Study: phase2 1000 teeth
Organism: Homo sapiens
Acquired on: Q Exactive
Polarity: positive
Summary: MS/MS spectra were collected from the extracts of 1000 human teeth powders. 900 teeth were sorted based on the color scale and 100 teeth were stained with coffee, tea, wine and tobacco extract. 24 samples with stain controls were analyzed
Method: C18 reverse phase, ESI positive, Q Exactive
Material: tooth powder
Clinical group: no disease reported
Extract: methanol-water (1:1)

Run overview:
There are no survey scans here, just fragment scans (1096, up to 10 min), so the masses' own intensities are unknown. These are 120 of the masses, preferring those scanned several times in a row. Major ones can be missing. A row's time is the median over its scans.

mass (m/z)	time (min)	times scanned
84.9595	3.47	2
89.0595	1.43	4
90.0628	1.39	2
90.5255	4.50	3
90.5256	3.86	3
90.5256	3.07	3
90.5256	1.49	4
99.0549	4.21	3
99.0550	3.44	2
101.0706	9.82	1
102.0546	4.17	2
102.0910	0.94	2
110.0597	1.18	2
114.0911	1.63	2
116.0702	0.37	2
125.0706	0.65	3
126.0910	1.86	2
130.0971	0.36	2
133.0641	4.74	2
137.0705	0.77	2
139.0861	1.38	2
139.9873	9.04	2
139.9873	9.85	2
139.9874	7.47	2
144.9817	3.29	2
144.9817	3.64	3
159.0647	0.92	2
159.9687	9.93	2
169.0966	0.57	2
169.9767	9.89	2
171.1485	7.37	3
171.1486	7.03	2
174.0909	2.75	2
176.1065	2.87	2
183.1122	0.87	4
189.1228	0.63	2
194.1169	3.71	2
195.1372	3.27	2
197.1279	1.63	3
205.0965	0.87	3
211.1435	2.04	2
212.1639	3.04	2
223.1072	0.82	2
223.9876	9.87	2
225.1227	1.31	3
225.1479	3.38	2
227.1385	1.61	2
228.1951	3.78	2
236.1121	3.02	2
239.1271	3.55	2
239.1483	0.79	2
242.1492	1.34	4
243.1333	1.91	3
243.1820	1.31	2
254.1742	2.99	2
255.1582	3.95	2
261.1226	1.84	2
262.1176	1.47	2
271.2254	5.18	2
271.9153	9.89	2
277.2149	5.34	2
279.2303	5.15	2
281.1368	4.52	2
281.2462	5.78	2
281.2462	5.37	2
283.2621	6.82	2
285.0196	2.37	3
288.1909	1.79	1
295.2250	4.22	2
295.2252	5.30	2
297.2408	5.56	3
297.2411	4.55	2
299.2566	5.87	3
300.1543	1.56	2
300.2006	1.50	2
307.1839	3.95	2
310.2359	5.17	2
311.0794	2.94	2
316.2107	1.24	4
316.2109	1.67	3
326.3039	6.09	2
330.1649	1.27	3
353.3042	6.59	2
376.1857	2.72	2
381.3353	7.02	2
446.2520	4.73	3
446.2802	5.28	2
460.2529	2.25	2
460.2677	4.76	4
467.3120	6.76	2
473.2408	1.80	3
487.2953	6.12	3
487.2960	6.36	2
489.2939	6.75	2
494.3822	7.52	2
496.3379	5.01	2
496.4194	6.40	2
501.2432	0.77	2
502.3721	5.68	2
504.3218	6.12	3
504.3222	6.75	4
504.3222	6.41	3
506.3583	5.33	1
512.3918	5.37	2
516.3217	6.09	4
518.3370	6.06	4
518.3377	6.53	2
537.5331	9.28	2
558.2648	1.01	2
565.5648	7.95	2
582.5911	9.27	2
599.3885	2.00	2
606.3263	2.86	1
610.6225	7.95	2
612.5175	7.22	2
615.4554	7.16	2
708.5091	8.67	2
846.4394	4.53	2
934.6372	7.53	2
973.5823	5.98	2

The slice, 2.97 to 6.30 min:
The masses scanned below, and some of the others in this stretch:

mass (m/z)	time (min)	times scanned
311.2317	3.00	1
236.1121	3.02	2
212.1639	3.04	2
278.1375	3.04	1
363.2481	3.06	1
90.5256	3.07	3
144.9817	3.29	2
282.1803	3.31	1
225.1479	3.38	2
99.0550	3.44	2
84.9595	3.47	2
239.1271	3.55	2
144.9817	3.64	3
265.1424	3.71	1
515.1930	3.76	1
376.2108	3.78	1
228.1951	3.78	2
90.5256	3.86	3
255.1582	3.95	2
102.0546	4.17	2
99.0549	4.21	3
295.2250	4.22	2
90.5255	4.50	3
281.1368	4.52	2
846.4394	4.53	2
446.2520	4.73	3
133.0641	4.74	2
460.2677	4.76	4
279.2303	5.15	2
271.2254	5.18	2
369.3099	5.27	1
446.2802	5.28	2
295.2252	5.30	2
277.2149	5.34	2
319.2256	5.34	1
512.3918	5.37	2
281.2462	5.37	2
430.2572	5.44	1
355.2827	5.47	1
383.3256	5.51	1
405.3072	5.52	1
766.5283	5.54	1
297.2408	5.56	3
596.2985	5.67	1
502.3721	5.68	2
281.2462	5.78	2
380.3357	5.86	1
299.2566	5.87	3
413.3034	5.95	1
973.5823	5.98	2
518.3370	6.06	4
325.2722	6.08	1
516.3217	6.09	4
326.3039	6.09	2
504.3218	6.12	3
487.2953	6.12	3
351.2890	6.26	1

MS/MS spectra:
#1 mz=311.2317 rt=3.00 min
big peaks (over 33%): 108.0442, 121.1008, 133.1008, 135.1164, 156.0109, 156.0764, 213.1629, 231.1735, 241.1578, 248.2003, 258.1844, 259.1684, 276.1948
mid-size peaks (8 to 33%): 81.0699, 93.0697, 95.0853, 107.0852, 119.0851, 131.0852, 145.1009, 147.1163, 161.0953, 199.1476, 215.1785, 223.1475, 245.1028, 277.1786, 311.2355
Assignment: Ion formula probably C17H31N2O3+. Another ion of the same compound would help confirm this. (p = 0.66).
Assigned peaks:
- m/z 81.0699 C6H9+
- m/z 93.0697 C7H9+
- m/z 95.0853 C7H11+
- m/z 107.0852 C8H11+
- m/z 108.0442 C6H6NO+
- m/z 119.0851 C9H11+
- m/z 121.1008 C9H13+
- m/z 131.0852 C10H11+
- m/z 133.1008 C10H13+
- m/z 135.1164 C10H15+
- m/z 145.1009 C11H13+
- m/z 147.1163 C11H15+
- m/z 161.0953 C11H13O+
- m/z 199.1476 C15H19+
- m/z 213.1629 C16H21+
- m/z 215.1785 C16H23+
- m/z 231.1735 C16H23O+
- m/z 248.2003 C16H26NO+ loss of CH5NO2
- m/z 258.1844 C17H24NO+ loss of 2 H2O + NH3
- m/z 276.1948 C17H26NO2+ loss of H2O + NH3
- m/z 311.2355 precursor

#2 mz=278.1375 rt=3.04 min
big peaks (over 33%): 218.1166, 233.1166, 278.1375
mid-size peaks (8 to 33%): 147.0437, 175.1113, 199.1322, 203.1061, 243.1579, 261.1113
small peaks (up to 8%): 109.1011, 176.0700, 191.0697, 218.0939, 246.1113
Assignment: Ion formula C15H20NO4+; adduct and structure open. (p = 0.99).
Assigned peaks:
- m/z 109.1011 C8H13+
- m/z 147.0437 C9H7O2+
- m/z 175.1113 C12H15O+
- m/z 176.0700 C10H10NO2+
- m/z 191.0697 C11H11O3+ loss of C4H9NO
- m/z 203.1061 C13H15O2+ loss of C2H5NO2
- m/z 218.1166 C13H16NO2+ loss of C2H4O2
- m/z 233.1166 C14H17O3+ loss of CH3NO
- m/z 246.1113 C14H16NO3+ loss of CH4O
- m/z 261.1113 C15H17O4+ loss of NH3
- m/z 278.1375 precursor

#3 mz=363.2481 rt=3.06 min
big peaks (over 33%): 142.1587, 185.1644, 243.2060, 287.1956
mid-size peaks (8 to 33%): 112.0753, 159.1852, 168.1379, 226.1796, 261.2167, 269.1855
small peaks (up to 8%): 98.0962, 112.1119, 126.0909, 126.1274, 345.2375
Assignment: Likely formula C17H34N2O6 ([M+H]+, ion C17H35N2O6+). (p = 0.98).
Candidates for C17H34N2O6 [M+H]+, with the chance of each:
- 0.15 O=C(NCCCCCCCCCNC(=O)OCCCO)OCCCO (in silico)
- 0.85 other
Assigned peaks:
- m/z 98.0962 C6H12N+
- m/z 112.0753 C6H10NO+
- m/z 112.1119 C7H14N+
- m/z 126.0909 C7H12NO+
- m/z 126.1274 C8H16N+
- m/z 142.1587 C9H20N+
- m/z 159.1852 C9H23N2+
- m/z 168.1379 C10H18NO+
- m/z 185.1644 C10H21N2O+
- m/z 226.1796 C13H24NO2+
- m/z 243.2060 C13H27N2O2+
- m/z 261.2167 C13H29N2O3+
- m/z 269.1855 C14H25N2O3+
- m/z 287.1956 C14H27N2O4+ loss of C3H8O2
- m/z 345.2375 C17H33N2O5+ loss of H2O

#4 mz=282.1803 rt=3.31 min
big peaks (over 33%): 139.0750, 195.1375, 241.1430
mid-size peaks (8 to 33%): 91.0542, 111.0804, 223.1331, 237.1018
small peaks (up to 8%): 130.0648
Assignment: Fragments with one fitting formula: 111.0804 C7H11O+, 91.0542 C7H7+. No confident formula. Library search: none.

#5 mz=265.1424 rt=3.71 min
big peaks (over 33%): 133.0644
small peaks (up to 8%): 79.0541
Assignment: Ion formula C15H21O4+; adduct and structure open. (p = 1.00). Likely class: Benzene and substituted derivatives.
Assigned peaks:
- m/z 79.0541 C6H7+
- m/z 133.0644 C9H9O+

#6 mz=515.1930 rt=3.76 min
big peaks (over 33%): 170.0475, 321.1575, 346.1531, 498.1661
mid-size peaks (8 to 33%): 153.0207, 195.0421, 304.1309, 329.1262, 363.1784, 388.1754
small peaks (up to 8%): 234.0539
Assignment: Tentatively NC(=NCCCCCCNc1ncnc(Nc2ccc(Cl)cc2)n1)N=C(N)Nc1ccc(Cl)cc1 (C23H28Cl2N10, [M+H]+). (p = 0.54). Likely class: Benzene and substituted derivatives.
Candidates for C23H28Cl2N10 [M+H]+, with the chance of each:
- 0.54 NC(=NCCCCCCNc1ncnc(Nc2ccc(Cl)cc2)n1)N=C(N)Nc1ccc(Cl)cc1
- 0.46 other
Assigned peaks:
- m/z 153.0207 C7H6ClN2+
- m/z 170.0475 C7H9ClN3+
- m/z 195.0421 C8H8ClN4+
- m/z 234.0539 C10H9ClN5+
- m/z 329.1262 C16H18ClN6+
- m/z 346.1531 C16H21ClN7+
- m/z 388.1754 C17H23ClN9+
- m/z 498.1661 C23H26Cl2N9+ loss of NH3

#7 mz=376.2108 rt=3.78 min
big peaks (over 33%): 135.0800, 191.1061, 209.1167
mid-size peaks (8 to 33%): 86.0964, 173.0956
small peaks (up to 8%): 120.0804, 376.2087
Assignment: Ion formula C21H30NO5+; adduct and structure open. (p = 1.00). Likely class: Benzene and substituted derivatives.
Assigned peaks:
- m/z 135.0800 C9H11O+
- m/z 173.0956 C12H13O+
- m/z 191.1061 C12H15O2+
- m/z 209.1167 C12H17O3+
- m/z 376.2087 precursor

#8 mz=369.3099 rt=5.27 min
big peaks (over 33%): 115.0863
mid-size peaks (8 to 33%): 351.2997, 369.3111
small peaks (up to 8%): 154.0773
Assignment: Ion formula C21H41N2O3+; adduct and structure open. (p = 1.00). Likely class: Carboxylic acids and derivatives.
Assigned peaks:
- m/z 115.0863 C5H11N2O+
- m/z 351.2997 C21H39N2O2+ loss of H2O
- m/z 369.3111 precursor

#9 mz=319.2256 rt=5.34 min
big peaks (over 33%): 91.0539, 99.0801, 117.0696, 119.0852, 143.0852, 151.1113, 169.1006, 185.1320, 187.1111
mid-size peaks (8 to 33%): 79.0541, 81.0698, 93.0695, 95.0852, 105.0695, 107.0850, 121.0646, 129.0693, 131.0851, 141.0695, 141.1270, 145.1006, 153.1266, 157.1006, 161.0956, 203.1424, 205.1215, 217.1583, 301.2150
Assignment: Ion formula C20H31O3+; adduct and structure open. (p = 1.00).
Assigned peaks:
- m/z 79.0541 C6H7+
- m/z 81.0698 C6H9+
- m/z 91.0539 C7H7+
- m/z 93.0695 C7H9+
- m/z 95.0852 C7H11+
- m/z 99.0801 C6H11O+
- m/z 105.0695 C8H9+
- m/z 107.0850 C8H11+
- m/z 117.0696 C9H9+
- m/z 119.0852 C9H11+
- m/z 121.0646 C8H9O+
- m/z 129.0693 C10H9+
- m/z 131.0851 C10H11+
- m/z 141.0695 C11H9+
- m/z 141.1270 C9H17O+
- m/z 143.0852 C11H11+
- m/z 145.1006 C11H13+
- m/z 151.1113 C10H15O+
- m/z 153.1266 C10H17O+
- m/z 157.1006 C12H13+
- m/z 161.0956 C11H13O+
- m/z 169.1006 C13H13+
- m/z 185.1320 C14H17+
- m/z 187.1111 C13H15O+
- m/z 203.1424 C14H19O+
- m/z 205.1215 C13H17O2+
- m/z 217.1583 C15H21O+
- m/z 301.2150 C20H29O2+ loss of H2O

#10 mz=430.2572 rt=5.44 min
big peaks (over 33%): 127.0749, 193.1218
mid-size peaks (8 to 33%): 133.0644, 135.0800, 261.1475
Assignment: Ion formula C25H36NO5+; adduct and structure open. (p = 1.00). Likely class: Benzene and substituted derivatives.
Assigned peaks:
- m/z 127.0749 C7H11O2+
- m/z 133.0644 C9H9O+
- m/z 135.0800 C9H11O+
- m/z 193.1218 C12H17O2+
- m/z 261.1475 C16H21O3+

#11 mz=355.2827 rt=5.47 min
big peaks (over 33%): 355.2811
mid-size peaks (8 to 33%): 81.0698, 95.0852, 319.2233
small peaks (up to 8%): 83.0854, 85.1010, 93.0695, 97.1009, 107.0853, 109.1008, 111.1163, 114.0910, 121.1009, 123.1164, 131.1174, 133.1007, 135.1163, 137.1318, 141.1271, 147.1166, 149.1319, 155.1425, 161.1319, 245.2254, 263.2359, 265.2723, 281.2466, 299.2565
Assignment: Fragments with one fitting formula: 155.1425 C10H19O+, 149.1319 C11H17+, 147.1166 C11H15+, 141.1271 C9H17O+, 137.1318 C10H17+, 135.1163 C10H15+, 133.1007 C10H13+, 131.1174 C6H15N2O+, 123.1164 C9H15+, 121.1009 C9H13+, 114.0910 C6H12NO+, 111.1163 C8H15+, 109.1008 C8H13+, 107.0853 C8H11+, 97.1009 C7H13+, 95.0852 C7H11+, 93.0695 C7H9+, 85.1010 C6H13+, 83.0854 C6H11+, 81.0698 C6H9+. No confident formula. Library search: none.

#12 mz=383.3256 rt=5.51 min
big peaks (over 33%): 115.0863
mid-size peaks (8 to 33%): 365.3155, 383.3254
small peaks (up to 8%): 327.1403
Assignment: Likely formula C22H42N2O3 ([M+H]+, ion C22H43N2O3+). (p = 0.94). Likely class: Carboxylic acids and derivatives.
Candidates for C22H42N2O3 [M+H]+, with the chance of each:
- 0.22 CCCCCCCCCCCCCCC(O)CC(=O)NC1CCCNC1=O (in silico)
- 0.78 other
Assigned peaks:
- m/z 115.0863 C5H11N2O+
- m/z 365.3155 C22H41N2O2+ loss of H2O
- m/z 383.3254 precursor

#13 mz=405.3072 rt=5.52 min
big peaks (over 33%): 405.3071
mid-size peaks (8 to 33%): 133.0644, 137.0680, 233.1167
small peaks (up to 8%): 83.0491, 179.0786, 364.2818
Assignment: Elutes with scan 12, and the two masses fit one molecule, C22H42N2O3, as [M+H]+ there and [M+Na]+ here. So this ion is probably C22H42N2NaO3+.
Candidates for C22H42N2O3 [M+Na]+, with the chance of each:
- 0.16 CCCCCCCCCCCCCCC(O)CC(=O)NC1CCCNC1=O (in silico)
- 0.84 other
Assigned peaks:
- m/z 83.0491 C5H7O+
- m/z 133.0644 C9H9O+
- m/z 137.0680 C5H10N2NaO+
- m/z 179.0786 C7H12N2NaO2+
- m/z 364.2818 C20H39NNaO3+ loss of C2H3N
- m/z 405.3071 precursor

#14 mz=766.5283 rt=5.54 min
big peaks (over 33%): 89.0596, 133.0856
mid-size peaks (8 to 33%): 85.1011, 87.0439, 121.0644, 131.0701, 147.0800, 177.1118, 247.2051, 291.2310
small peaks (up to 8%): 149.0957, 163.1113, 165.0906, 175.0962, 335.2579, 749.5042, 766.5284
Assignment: [M+NH4]+ of C39H72O13; a weak lead is CCCCCCCCCc1ccc(OCCOCCOCCOCCOCCOCCOCCOCCOCCOCCOCCOCCO)cc1 or something close to it. (p = 0.52).
Candidates for C39H72O13 [M+NH4]+, with the chance of each:
- 0.33 CCCCCCCCCc1ccc(OCCOCCOCCOCCOCCOCCOCCOCCOCCOCCOCCOCCO)cc1
- 0.04 CCCCCCC(C)(C)c1ccc(OCCOCCOCCOCCOCCOCCOCCOCCOCCOCCOCCOCCO)cc1
- 0.63 other
Assigned peaks:
- m/z 85.1011 C6H13+
- m/z 87.0439 C4H7O2+
- m/z 89.0596 C4H9O2+
- m/z 121.0644 C8H9O+
- m/z 131.0701 C6H11O3+
- m/z 133.0856 C6H13O3+
- m/z 147.0800 C10H11O+
- m/z 149.0957 C10H13O+
- m/z 163.1113 C11H15O+
- m/z 165.0906 C10H13O2+
- m/z 175.0962 C8H15O4+
- m/z 177.1118 C8H17O4+
- m/z 247.2051 C17H27O+
- m/z 291.2310 C19H31O2+
- m/z 335.2579 C21H35O3+
- m/z 749.5042 C39H73O13+ loss of NH3
- m/z 766.5284 precursor

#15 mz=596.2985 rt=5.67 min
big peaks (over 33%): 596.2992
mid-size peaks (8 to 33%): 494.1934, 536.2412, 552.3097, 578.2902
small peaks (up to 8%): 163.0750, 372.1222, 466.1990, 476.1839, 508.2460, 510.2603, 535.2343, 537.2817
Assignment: Ion formula probably C37H42NO6+. (p = 0.61).
Assigned peaks:
- m/z 163.0750 C10H11O2+
- m/z 372.1222 C23H18NO4+
- m/z 466.1990 C30H28NO4+
- m/z 494.1934 C31H28NO5+
- m/z 508.2460 C33H34NO4+ loss of C4H8O2
- m/z 510.2603 C33H36NO4+ loss of C4H6O2
- m/z 536.2412 C34H34NO5+ loss of C3H8O
- m/z 552.3097 C36H42NO4+ loss of CO2
- m/z 578.2902 C37H40NO5+ loss of H2O
- m/z 596.2992 precursor

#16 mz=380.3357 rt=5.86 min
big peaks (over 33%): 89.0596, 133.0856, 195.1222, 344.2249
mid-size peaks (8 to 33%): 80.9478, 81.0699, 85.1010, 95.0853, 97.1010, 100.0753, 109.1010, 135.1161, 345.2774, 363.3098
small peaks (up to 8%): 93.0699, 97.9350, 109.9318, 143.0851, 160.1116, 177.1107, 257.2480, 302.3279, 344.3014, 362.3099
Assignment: Ion formula C20H46NO5+; adduct and structure open. Another ion of the same compound would help confirm this. (p = 0.91).
Assigned peaks:
- m/z 81.0699 C6H9+
- m/z 85.1010 C6H13+
- m/z 93.0699 C7H9+
- m/z 95.0853 C7H11+
- m/z 97.1010 C7H13+
- m/z 109.1010 C8H13+
- m/z 135.1161 C10H15+
- m/z 195.1222 C8H19O5+
- m/z 363.3098 C20H43O5+ loss of NH3

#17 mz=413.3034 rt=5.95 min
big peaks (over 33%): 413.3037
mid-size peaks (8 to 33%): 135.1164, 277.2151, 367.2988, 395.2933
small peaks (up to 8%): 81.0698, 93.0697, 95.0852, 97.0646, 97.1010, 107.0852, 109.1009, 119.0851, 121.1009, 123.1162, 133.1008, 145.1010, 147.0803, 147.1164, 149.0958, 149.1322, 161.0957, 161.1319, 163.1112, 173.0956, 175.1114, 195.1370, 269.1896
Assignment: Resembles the [M+H]+ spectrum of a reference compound (CC(CCC(=O)O)C1CCC2C3=CC=C4CC(=O)CCC4(C)C3CCC21C, m/z 371.2581); the precursor differs by +C3H6. So [M+H]+ of C27H40O3. Treat the relationship as a lead only.
Assigned peaks:
- m/z 95.0852 C7H11+
- m/z 97.0646 C6H9O+
- m/z 107.0852 C8H11+
- m/z 119.0851 C9H11+
- m/z 121.1009 C9H13+
- m/z 133.1008 C10H13+
- m/z 135.1164 C10H15+
- m/z 145.1010 C11H13+
- m/z 147.0803 C10H11O+
- m/z 147.1164 C11H15+
- m/z 149.0958 C10H13O+
- m/z 149.1322 C11H17+
- m/z 161.0957 C11H13O+
- m/z 161.1319 C12H17+
- m/z 163.1112 C11H15O+
- m/z 173.0956 C12H13O+
- m/z 175.1114 C12H15O+
- m/z 195.1370 C12H19O2+
- m/z 277.2151 C18H29O2+
- m/z 395.2933 C27H39O2+ loss of H2O
- m/z 413.3037 precursor

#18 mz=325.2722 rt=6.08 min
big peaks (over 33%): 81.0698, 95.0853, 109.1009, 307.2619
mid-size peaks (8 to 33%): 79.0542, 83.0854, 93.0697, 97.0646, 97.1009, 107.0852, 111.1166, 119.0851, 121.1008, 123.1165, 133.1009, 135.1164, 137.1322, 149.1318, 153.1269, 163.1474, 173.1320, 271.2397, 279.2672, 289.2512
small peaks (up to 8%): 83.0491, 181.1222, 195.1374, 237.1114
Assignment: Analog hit: FA 20:3 | [M+H]+ | delta +18.0106 | +H2O. Ion formula C20H37O3+. Most simply water added: a hydrated form, or a less dehydrated ion of the same compound, position undetermined. The scaffold is a hypothesis.
Assigned peaks:
- m/z 79.0542 C6H7+
- m/z 81.0698 C6H9+
- m/z 83.0491 C5H7O+
- m/z 83.0854 C6H11+
- m/z 93.0697 C7H9+
- m/z 95.0853 C7H11+
- m/z 97.0646 C6H9O+
- m/z 97.1009 C7H13+
- m/z 107.0852 C8H11+
- m/z 109.1009 C8H13+
- m/z 111.1166 C8H15+
- m/z 119.0851 C9H11+
- m/z 121.1008 C9H13+
- m/z 123.1165 C9H15+
- m/z 133.1009 C10H13+
- m/z 135.1164 C10H15+
- m/z 137.1322 C10H17+
- m/z 149.1318 C11H17+
- m/z 153.1269 C10H17O+
- m/z 163.1474 C12H19+
- m/z 173.1320 C13H17+
- m/z 181.1222 C11H17O2+
- m/z 195.1374 C12H19O2+
- m/z 289.2512 C20H33O+ loss of 2 H2O
- m/z 307.2619 C20H35O2+ loss of H2O

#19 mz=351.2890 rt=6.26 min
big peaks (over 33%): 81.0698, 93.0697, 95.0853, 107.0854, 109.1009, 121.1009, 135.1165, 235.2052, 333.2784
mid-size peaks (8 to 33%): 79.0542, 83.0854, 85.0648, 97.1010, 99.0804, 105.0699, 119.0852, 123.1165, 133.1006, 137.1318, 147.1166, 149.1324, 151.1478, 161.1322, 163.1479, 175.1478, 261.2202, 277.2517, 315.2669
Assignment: Ion formula C22H39O3+; adduct and structure open. (p = 0.99).
Assigned peaks:
- m/z 79.0542 C6H7+
- m/z 81.0698 C6H9+
- m/z 83.0854 C6H11+
- m/z 85.0648 C5H9O+
- m/z 93.0697 C7H9+
- m/z 95.0853 C7H11+
- m/z 97.1010 C7H13+
- m/z 99.0804 C6H11O+
- m/z 105.0699 C8H9+
- m/z 107.0854 C8H11+
- m/z 109.1009 C8H13+
- m/z 119.0852 C9H11+
- m/z 121.1009 C9H13+
- m/z 123.1165 C9H15+
- m/z 133.1006 C10H13+
- m/z 135.1165 C10H15+
- m/z 137.1318 C10H17+
- m/z 147.1166 C11H15+
- m/z 149.1324 C11H17+
- m/z 151.1478 C11H19+
- m/z 161.1322 C12H17+
- m/z 163.1479 C12H19+
- m/z 175.1478 C13H19+
- m/z 235.2052 C16H27O+
- m/z 261.2202 C18H29O+ loss of C4H10O2
- m/z 277.2517 C19H33O+ loss of C3H6O2
- m/z 315.2669 C22H35O+ loss of 2 H2O
- m/z 333.2784 C22H37O2+ loss of H2O

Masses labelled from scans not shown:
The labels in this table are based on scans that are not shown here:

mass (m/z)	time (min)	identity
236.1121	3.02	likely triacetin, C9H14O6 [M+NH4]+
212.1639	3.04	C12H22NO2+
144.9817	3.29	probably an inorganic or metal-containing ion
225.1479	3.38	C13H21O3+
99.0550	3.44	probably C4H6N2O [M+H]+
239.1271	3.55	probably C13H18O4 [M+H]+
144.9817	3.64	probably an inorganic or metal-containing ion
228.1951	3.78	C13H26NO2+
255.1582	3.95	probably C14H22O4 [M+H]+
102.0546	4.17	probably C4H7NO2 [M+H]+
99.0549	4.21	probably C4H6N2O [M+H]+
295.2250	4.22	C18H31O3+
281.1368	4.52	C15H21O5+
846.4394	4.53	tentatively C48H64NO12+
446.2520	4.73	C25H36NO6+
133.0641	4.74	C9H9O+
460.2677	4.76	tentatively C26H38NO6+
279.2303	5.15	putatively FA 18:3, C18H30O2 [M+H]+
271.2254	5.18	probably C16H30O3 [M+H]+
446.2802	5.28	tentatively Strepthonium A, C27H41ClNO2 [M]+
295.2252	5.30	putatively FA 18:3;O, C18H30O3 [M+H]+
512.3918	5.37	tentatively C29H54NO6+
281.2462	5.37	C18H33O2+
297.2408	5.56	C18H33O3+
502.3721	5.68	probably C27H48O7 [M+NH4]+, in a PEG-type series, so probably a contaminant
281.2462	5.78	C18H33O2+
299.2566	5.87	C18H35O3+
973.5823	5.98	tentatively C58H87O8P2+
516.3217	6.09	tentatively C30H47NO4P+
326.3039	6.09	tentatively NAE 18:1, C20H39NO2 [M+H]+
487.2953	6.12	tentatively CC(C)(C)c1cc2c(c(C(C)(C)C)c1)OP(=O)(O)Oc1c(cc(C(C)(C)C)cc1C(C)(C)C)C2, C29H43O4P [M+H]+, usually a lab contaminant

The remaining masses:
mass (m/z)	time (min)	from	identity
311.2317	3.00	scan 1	tentatively C17H31N2O3+
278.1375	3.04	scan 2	C15H20NO4+
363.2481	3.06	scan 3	probably C17H34N2O6 [M+H]+
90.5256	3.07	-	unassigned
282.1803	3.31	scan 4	unassigned
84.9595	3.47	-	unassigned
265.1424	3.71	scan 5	C15H21O4+
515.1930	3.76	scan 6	tentatively NC(=NCCCCCCNc1ncnc(Nc2ccc(Cl)cc2)n1)N=C(N)Nc1ccc(Cl)cc1, C23H28Cl2N10 [M+H]+
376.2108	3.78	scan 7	C21H30NO5+
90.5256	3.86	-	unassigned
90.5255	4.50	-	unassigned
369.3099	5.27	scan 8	C21H41N2O3+
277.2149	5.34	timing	probably [M+H-H2O]+ of the molecule that gives 295.2252 (putatively FA 18:3;O)
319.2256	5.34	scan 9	C20H31O3+
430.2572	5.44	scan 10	C25H36NO5+
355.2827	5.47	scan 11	unassigned
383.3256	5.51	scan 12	probably C22H42N2O3 [M+H]+
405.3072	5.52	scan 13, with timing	probably [M+Na]+ of the molecule that gives 383.3256 (C22H42N2O3)
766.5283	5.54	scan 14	tentatively CCCCCCCCCc1ccc(OCCOCCOCCOCCOCCOCCOCCOCCOCCOCCOCCOCCO)cc1 or an isomer, C39H72O13 [M+NH4]+, usually a lab contaminant
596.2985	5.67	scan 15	tentatively C37H42NO6+
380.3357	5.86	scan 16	probably C20H46NO5+, in a PEG-type series, so probably a contaminant
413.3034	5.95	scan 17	probably C27H40O3 [M+H]+
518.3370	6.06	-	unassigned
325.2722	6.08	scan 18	C20H37O3+
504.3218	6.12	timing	probably [M+NH4]+ of the molecule that gives 487.2953 (C29H43O4P), usually a lab contaminant
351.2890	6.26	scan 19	C22H39O3+

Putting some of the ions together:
- At 5.30 min, 2 masses probably come from one molecule, putatively FA 18:3;O (C18H30O3): 295.2252 [M+H]+ and 277.2149 [M+H-H2O]+.
- At 5.51 min, 2 masses probably come from one molecule, C22H42N2O3: 383.3256 [M+H]+ and 405.3072 [M+Na]+.
- At 6.12 min, 2 masses probably come from one molecule, tentatively CC(C)(C)c1cc2c(c(C(C)(C)C)c1)OP(=O)(O)Oc1c(cc(C(C)(C)C)cc1C(C)(C)C)C2 (C29H43O4P), usually a lab contaminant: 487.2953 [M+H]+ and 504.3218 [M+NH4]+.